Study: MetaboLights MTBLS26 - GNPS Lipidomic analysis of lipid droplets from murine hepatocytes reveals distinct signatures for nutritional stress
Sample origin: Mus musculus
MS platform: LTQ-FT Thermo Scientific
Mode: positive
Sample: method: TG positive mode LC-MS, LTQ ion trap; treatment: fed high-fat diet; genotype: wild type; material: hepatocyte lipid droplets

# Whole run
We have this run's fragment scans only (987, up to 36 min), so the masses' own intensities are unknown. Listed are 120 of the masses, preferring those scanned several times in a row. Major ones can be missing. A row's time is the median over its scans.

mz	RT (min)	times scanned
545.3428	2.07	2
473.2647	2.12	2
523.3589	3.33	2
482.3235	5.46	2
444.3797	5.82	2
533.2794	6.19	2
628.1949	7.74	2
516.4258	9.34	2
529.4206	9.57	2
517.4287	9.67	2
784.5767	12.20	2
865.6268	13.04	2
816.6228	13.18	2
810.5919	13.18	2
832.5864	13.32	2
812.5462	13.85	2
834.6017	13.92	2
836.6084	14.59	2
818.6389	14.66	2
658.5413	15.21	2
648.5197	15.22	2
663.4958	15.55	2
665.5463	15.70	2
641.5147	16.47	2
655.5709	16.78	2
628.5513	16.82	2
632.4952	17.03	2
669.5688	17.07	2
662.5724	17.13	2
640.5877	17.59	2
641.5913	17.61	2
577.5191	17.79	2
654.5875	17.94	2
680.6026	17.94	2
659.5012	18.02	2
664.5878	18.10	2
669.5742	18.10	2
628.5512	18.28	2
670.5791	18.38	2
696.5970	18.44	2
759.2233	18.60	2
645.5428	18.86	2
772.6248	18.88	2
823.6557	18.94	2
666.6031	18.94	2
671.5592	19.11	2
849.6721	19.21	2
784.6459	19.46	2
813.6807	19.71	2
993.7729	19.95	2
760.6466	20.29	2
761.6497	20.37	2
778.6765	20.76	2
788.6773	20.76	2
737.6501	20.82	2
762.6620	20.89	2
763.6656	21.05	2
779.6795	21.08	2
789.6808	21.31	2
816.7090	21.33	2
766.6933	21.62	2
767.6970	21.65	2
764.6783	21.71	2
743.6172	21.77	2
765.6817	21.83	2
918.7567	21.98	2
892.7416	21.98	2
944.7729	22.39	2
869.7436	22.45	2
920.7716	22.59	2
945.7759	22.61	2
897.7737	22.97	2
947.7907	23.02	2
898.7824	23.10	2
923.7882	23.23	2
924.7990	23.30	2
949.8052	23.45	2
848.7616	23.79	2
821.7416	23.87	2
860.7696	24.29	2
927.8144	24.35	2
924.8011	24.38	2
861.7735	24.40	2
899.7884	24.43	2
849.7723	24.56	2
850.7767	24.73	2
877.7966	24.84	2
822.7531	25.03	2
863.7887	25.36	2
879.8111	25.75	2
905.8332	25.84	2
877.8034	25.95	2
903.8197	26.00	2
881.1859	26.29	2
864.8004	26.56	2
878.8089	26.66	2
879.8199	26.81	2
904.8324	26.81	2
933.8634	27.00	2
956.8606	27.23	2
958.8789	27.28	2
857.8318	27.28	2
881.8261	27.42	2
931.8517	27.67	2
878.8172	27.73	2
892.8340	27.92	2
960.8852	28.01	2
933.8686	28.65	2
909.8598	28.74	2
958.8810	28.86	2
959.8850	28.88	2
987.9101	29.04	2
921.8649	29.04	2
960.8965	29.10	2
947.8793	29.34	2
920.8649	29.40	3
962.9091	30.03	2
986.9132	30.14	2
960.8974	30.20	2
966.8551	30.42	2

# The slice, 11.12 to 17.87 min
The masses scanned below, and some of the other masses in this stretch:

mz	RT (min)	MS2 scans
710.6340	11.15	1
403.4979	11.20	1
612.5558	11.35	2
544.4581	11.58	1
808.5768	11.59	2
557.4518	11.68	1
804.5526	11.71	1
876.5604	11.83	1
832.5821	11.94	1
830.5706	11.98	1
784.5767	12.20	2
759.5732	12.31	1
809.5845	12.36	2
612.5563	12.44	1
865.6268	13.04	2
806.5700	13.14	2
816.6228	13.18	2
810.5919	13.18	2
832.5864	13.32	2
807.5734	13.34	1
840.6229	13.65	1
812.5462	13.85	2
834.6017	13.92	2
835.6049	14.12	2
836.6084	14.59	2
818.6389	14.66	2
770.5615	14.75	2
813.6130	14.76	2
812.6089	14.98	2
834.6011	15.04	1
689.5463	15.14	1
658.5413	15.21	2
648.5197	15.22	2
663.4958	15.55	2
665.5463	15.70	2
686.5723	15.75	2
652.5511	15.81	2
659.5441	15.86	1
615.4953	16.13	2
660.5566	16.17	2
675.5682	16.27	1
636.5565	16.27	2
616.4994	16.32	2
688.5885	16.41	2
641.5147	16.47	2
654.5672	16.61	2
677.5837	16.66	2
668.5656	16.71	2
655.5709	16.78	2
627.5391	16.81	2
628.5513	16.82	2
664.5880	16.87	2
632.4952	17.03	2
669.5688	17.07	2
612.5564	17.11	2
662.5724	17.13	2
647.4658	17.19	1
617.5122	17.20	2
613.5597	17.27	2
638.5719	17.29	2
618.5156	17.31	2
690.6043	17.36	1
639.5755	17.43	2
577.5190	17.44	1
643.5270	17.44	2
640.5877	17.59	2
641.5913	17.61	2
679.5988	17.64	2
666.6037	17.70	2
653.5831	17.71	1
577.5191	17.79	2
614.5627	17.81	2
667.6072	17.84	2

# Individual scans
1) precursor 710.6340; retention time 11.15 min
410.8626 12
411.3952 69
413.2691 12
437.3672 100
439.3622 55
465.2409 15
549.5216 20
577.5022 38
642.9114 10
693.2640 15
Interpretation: Tentative composition C43H84NO6+.

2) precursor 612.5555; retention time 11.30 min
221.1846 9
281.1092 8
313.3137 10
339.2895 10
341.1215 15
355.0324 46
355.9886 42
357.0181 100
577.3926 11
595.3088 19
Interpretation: Tentative composition C37H74NO5+. Much of the strong signal is not assigned to this ion.

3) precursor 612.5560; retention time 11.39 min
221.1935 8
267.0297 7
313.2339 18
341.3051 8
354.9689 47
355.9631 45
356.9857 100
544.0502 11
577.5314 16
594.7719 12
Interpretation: Tentative composition C37H74NO5+. Much of the strong signal is not assigned to this ion.

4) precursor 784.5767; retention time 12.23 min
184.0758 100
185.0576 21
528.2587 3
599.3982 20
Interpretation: Tentatively the lipid PC 36:3 (C44H82NO8P, [M+H]+). Estimated probability 0.58.
Annotated peaks:
  185.0576 C5H14O5P+
  184.0758 C12H10NO+

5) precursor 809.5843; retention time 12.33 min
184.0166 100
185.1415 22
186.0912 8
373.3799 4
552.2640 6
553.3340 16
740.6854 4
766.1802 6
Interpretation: Tentative composition C45H82N2O8P+. This scan alone may not settle the call. Estimated probability 0.73.
Annotated peaks:
  553.3340 C30H50O7P+
  186.0912 C12H12NO+
  184.0166 C7H7NO3P+

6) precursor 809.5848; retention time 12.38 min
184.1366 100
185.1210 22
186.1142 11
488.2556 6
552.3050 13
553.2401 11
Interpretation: Tentative composition C45H82N2O8P+.
Annotated peaks:
  552.3050 C29H47NO7P+
  186.1142 C9H16NO3+

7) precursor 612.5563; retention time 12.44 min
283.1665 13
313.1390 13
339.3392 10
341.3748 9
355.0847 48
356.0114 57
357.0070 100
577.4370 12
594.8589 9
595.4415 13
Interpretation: Tentative composition C37H74NO5+. Much of the strong signal is not assigned to this ion.

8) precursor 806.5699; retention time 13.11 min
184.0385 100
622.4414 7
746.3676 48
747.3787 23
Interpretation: Tentative composition C46H81NO8P+. Estimated probability 0.55.
Annotated peaks:
  622.4414 C32H65NO8P+

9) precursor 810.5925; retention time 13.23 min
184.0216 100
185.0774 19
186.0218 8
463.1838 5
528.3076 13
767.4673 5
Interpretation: Tentative composition C46H85NO8P+. This scan alone may not settle the call.

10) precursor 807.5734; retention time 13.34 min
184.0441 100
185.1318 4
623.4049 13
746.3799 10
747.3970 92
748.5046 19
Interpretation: Tentative composition C46H81NO8P+. The selected precursor is its M+1 isotope peak.

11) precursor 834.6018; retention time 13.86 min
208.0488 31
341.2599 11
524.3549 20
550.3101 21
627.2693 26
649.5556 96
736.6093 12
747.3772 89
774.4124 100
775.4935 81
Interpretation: Tentative composition C48H85NO8P+. Much of the strong signal is not assigned to this ion.

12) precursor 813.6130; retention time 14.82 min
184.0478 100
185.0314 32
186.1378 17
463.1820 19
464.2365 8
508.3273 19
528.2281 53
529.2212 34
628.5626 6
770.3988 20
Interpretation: Tentative composition C45H86N2O8P+.
Annotated peaks:
  464.2365 C21H39NO8P+
  185.0314 C3H10N2O5P+

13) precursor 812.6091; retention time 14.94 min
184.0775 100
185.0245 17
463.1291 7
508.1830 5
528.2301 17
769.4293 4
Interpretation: Likely formula C46H86NO8P ([M+H]+, ion C46H87NO8P+). Estimated probability 0.75.
Annotated peaks:
  184.0775 C12H10NO+

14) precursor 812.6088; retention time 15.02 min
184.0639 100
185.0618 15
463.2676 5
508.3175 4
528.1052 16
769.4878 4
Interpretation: Tentative composition C46H87NO8P+. This scan alone may not settle the call. Estimated probability 0.71.

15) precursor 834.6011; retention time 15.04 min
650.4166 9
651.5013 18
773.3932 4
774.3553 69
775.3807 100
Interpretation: Tentative composition C48H85NO8P+. Much of the strong signal is not assigned to this ion.

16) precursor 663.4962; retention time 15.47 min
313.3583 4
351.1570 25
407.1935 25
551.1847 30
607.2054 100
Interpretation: Tentative composition C41H68NaO5+. This ion alone may not settle the call. Much of the strong signal is not assigned to this ion.

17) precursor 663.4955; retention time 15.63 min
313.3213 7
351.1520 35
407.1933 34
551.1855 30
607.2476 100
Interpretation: Tentative composition C41H68NaO5+. This ion alone may not settle the call. Much of the strong signal is not assigned to this ion.

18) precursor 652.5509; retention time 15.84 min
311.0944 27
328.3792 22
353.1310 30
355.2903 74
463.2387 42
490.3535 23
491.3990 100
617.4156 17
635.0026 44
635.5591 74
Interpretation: Tentative composition C39H74NO6+. Much of the strong signal is not assigned to this ion.

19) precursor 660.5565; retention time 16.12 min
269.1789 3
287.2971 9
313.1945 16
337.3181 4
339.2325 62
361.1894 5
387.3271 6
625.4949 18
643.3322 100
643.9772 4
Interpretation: Tentative composition C41H74NO5+. This scan alone may not settle the call. Much of the strong signal is not assigned to this ion.

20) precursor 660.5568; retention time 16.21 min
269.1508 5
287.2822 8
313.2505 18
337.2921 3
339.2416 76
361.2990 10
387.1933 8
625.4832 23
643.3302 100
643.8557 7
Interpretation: Tentative composition C41H74NO5+. This scan alone may not settle the call. Much of the strong signal is not assigned to this ion.

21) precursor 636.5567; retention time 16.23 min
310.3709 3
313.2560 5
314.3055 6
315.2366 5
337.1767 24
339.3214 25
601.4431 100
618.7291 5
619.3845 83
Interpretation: Tentative composition C39H74NO5+. This scan alone may not settle the call. Much of the strong signal is not assigned to this ion.

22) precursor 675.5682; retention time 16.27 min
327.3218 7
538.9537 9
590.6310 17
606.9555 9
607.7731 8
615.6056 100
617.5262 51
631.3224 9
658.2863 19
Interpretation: Likely inorganic or metal-containing ion. Estimated probability 0.65.

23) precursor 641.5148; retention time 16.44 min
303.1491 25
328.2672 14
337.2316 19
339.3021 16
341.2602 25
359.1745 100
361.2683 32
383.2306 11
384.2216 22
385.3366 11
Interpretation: Tentative composition C39H70NaO5+. This ion alone may not settle the call. Much of the strong signal is not assigned to this ion.

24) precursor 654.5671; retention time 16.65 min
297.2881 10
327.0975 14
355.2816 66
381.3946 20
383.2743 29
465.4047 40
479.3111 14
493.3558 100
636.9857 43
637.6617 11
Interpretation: Tentative composition C39H76NO6+. Much of the strong signal is not assigned to this ion.

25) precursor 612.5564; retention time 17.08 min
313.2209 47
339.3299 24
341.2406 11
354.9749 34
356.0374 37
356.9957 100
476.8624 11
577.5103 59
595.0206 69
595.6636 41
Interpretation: Tentative composition C37H74NO5+. Much of the strong signal is not assigned to this ion.

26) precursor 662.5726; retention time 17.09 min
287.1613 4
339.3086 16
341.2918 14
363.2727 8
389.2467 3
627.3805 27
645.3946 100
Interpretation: Tentative composition C41H76NO5+. Much of the strong signal is not assigned to this ion.

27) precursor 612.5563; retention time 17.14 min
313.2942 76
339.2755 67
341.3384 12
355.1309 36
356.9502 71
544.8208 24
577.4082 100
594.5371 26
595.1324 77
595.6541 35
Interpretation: Tentative composition C37H74NO5+. This scan alone may not settle the call. Much of the strong signal is not assigned to this ion.

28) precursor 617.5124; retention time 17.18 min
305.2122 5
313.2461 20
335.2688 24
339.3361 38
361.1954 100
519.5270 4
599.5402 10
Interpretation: Tentative composition C37H70NaO5+. This ion alone may not settle the call. Much of the strong signal is not assigned to this ion.

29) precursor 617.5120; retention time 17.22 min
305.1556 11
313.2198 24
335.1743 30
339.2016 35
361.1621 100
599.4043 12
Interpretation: Tentative composition C37H70NaO5+. This ion alone may not settle the call. Much of the strong signal is not assigned to this ion.

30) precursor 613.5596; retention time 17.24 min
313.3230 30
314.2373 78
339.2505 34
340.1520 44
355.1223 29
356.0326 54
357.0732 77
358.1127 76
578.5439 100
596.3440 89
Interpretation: Tentative composition C37H74NO5+. The selected precursor is its M+1 isotope peak.

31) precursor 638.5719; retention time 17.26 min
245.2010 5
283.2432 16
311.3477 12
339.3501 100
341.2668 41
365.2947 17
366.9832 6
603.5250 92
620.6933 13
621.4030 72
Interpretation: Tentative composition C39H76NO5+.

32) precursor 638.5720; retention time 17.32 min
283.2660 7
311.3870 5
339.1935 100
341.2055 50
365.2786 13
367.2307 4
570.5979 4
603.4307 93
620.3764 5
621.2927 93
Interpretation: Tentative composition C39H76NO5+. Much of the strong signal is not assigned to this ion.

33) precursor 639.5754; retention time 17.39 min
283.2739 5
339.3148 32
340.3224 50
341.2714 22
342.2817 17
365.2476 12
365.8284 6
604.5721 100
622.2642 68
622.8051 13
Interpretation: Tentative composition C39H76NO5+. The selected precursor is its M+1 isotope peak.

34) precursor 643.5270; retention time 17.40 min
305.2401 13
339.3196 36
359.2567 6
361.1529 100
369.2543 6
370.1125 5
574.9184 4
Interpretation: Tentative composition C39H72NaO5+. This ion alone may not settle the call. Much of the strong signal is not assigned to this ion.

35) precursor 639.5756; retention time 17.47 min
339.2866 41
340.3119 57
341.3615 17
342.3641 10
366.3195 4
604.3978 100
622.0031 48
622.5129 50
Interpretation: Tentative composition C39H76NO5+. The selected precursor is its M+1 isotope peak.

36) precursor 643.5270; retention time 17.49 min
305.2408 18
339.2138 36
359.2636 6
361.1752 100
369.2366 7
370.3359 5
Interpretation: Tentative composition C39H72NaO5+. This ion alone may not settle the call. Much of the strong signal is not assigned to this ion.

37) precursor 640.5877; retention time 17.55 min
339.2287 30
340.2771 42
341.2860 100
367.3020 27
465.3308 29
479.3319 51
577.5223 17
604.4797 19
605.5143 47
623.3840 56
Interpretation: Tentative composition C39H78NO5+.

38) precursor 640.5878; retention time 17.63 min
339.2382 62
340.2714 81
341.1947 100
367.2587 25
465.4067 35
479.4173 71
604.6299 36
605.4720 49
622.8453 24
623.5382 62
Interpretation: Tentative composition C39H78NO5+. This scan alone may not settle the call. Much of the strong signal is not assigned to this ion.

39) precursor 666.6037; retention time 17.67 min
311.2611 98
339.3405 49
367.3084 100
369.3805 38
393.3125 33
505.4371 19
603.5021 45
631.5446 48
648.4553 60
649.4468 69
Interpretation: Tentative composition C41H80NO5+. Much of the strong signal is not assigned to this ion.

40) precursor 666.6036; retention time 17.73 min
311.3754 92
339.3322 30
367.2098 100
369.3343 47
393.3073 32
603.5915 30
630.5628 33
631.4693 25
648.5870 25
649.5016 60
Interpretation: Tentative composition C41H80NO5+. This scan alone may not settle the call. Much of the strong signal is not assigned to this ion.

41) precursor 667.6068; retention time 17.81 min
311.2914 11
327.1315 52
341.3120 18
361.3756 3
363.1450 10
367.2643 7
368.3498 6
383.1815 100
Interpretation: Tentative composition C41H80NO5+. The selected precursor is its M+1 isotope peak.

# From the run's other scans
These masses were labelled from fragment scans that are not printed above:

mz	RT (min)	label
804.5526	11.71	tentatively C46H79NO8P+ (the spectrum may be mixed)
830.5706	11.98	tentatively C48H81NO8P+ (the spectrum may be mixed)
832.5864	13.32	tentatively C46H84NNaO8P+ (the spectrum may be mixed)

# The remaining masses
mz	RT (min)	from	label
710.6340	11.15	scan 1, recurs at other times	tentatively C43H84NO6+ (perhaps background, or a peak's tail)
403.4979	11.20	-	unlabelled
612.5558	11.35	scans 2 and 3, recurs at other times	tentatively C37H74NO5+ (the spectrum may be mixed) (perhaps background, or a peak's tail)
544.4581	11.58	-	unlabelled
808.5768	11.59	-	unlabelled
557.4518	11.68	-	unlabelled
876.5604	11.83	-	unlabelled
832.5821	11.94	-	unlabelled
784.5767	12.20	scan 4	tentatively PC 36:3, C44H82NO8P [M+H]+
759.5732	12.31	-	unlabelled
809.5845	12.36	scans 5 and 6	tentatively C45H82N2O8P+
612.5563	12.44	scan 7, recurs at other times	tentatively C37H74NO5+ (the spectrum may be mixed) (perhaps background, or a peak's tail)
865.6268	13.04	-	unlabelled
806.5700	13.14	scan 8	tentatively C46H81NO8P+
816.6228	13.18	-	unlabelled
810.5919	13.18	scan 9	tentatively C46H85NO8P+
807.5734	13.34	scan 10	perhaps an isotope peak of C46H81NO8P+
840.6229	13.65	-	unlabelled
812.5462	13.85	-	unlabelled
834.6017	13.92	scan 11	tentatively C48H85NO8P+ (the spectrum may be mixed)
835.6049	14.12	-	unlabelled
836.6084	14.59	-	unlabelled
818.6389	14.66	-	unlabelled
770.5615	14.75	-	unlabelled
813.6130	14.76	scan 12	tentatively C45H86N2O8P+
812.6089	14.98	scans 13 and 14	probably C46H86NO8P [M+H]+
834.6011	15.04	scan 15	tentatively C48H85NO8P+ (the spectrum may be mixed)
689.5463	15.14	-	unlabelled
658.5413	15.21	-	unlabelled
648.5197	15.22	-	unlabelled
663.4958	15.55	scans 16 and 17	tentatively C41H68NaO5+ (the spectrum may be mixed)
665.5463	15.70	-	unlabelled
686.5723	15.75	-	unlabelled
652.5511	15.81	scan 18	tentatively C39H74NO6+ (the spectrum may be mixed)
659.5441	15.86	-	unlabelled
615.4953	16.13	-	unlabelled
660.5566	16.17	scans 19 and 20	tentatively C41H74NO5+ (the spectrum may be mixed)
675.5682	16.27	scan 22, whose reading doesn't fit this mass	unlabelled
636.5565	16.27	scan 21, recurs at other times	tentatively C39H74NO5+ (the spectrum may be mixed) (perhaps background, or a peak's tail)
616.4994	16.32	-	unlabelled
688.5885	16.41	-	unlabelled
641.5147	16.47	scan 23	tentatively C39H70NaO5+ (the spectrum may be mixed)
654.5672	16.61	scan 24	tentatively C39H76NO6+ (the spectrum may be mixed)
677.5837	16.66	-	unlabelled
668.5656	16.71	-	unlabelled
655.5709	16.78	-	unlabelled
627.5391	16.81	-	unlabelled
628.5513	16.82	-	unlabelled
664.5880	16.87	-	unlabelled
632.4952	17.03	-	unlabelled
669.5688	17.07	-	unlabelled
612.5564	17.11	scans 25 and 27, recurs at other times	tentatively C37H74NO5+ (the spectrum may be mixed) (perhaps background, or a peak's tail)
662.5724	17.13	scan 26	tentatively C41H76NO5+ (the spectrum may be mixed)
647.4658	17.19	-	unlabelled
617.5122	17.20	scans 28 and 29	tentatively C37H70NaO5+ (the spectrum may be mixed)
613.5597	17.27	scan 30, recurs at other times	perhaps an isotope peak of C37H74NO5+ (perhaps background, or a peak's tail)
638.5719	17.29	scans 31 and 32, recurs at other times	tentatively C39H76NO5+ (perhaps background, or a peak's tail)
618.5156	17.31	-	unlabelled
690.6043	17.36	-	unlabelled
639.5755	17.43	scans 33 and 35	perhaps an isotope peak of C39H76NO5+
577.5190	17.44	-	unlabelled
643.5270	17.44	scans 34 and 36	tentatively C39H72NaO5+ (the spectrum may be mixed)
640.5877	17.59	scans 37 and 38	tentatively C39H78NO5+
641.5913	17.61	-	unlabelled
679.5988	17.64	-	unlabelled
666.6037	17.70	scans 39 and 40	tentatively C41H80NO5+ (the spectrum may be mixed)
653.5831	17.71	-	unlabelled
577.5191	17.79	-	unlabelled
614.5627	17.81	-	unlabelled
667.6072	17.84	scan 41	perhaps an isotope peak of C41H80NO5+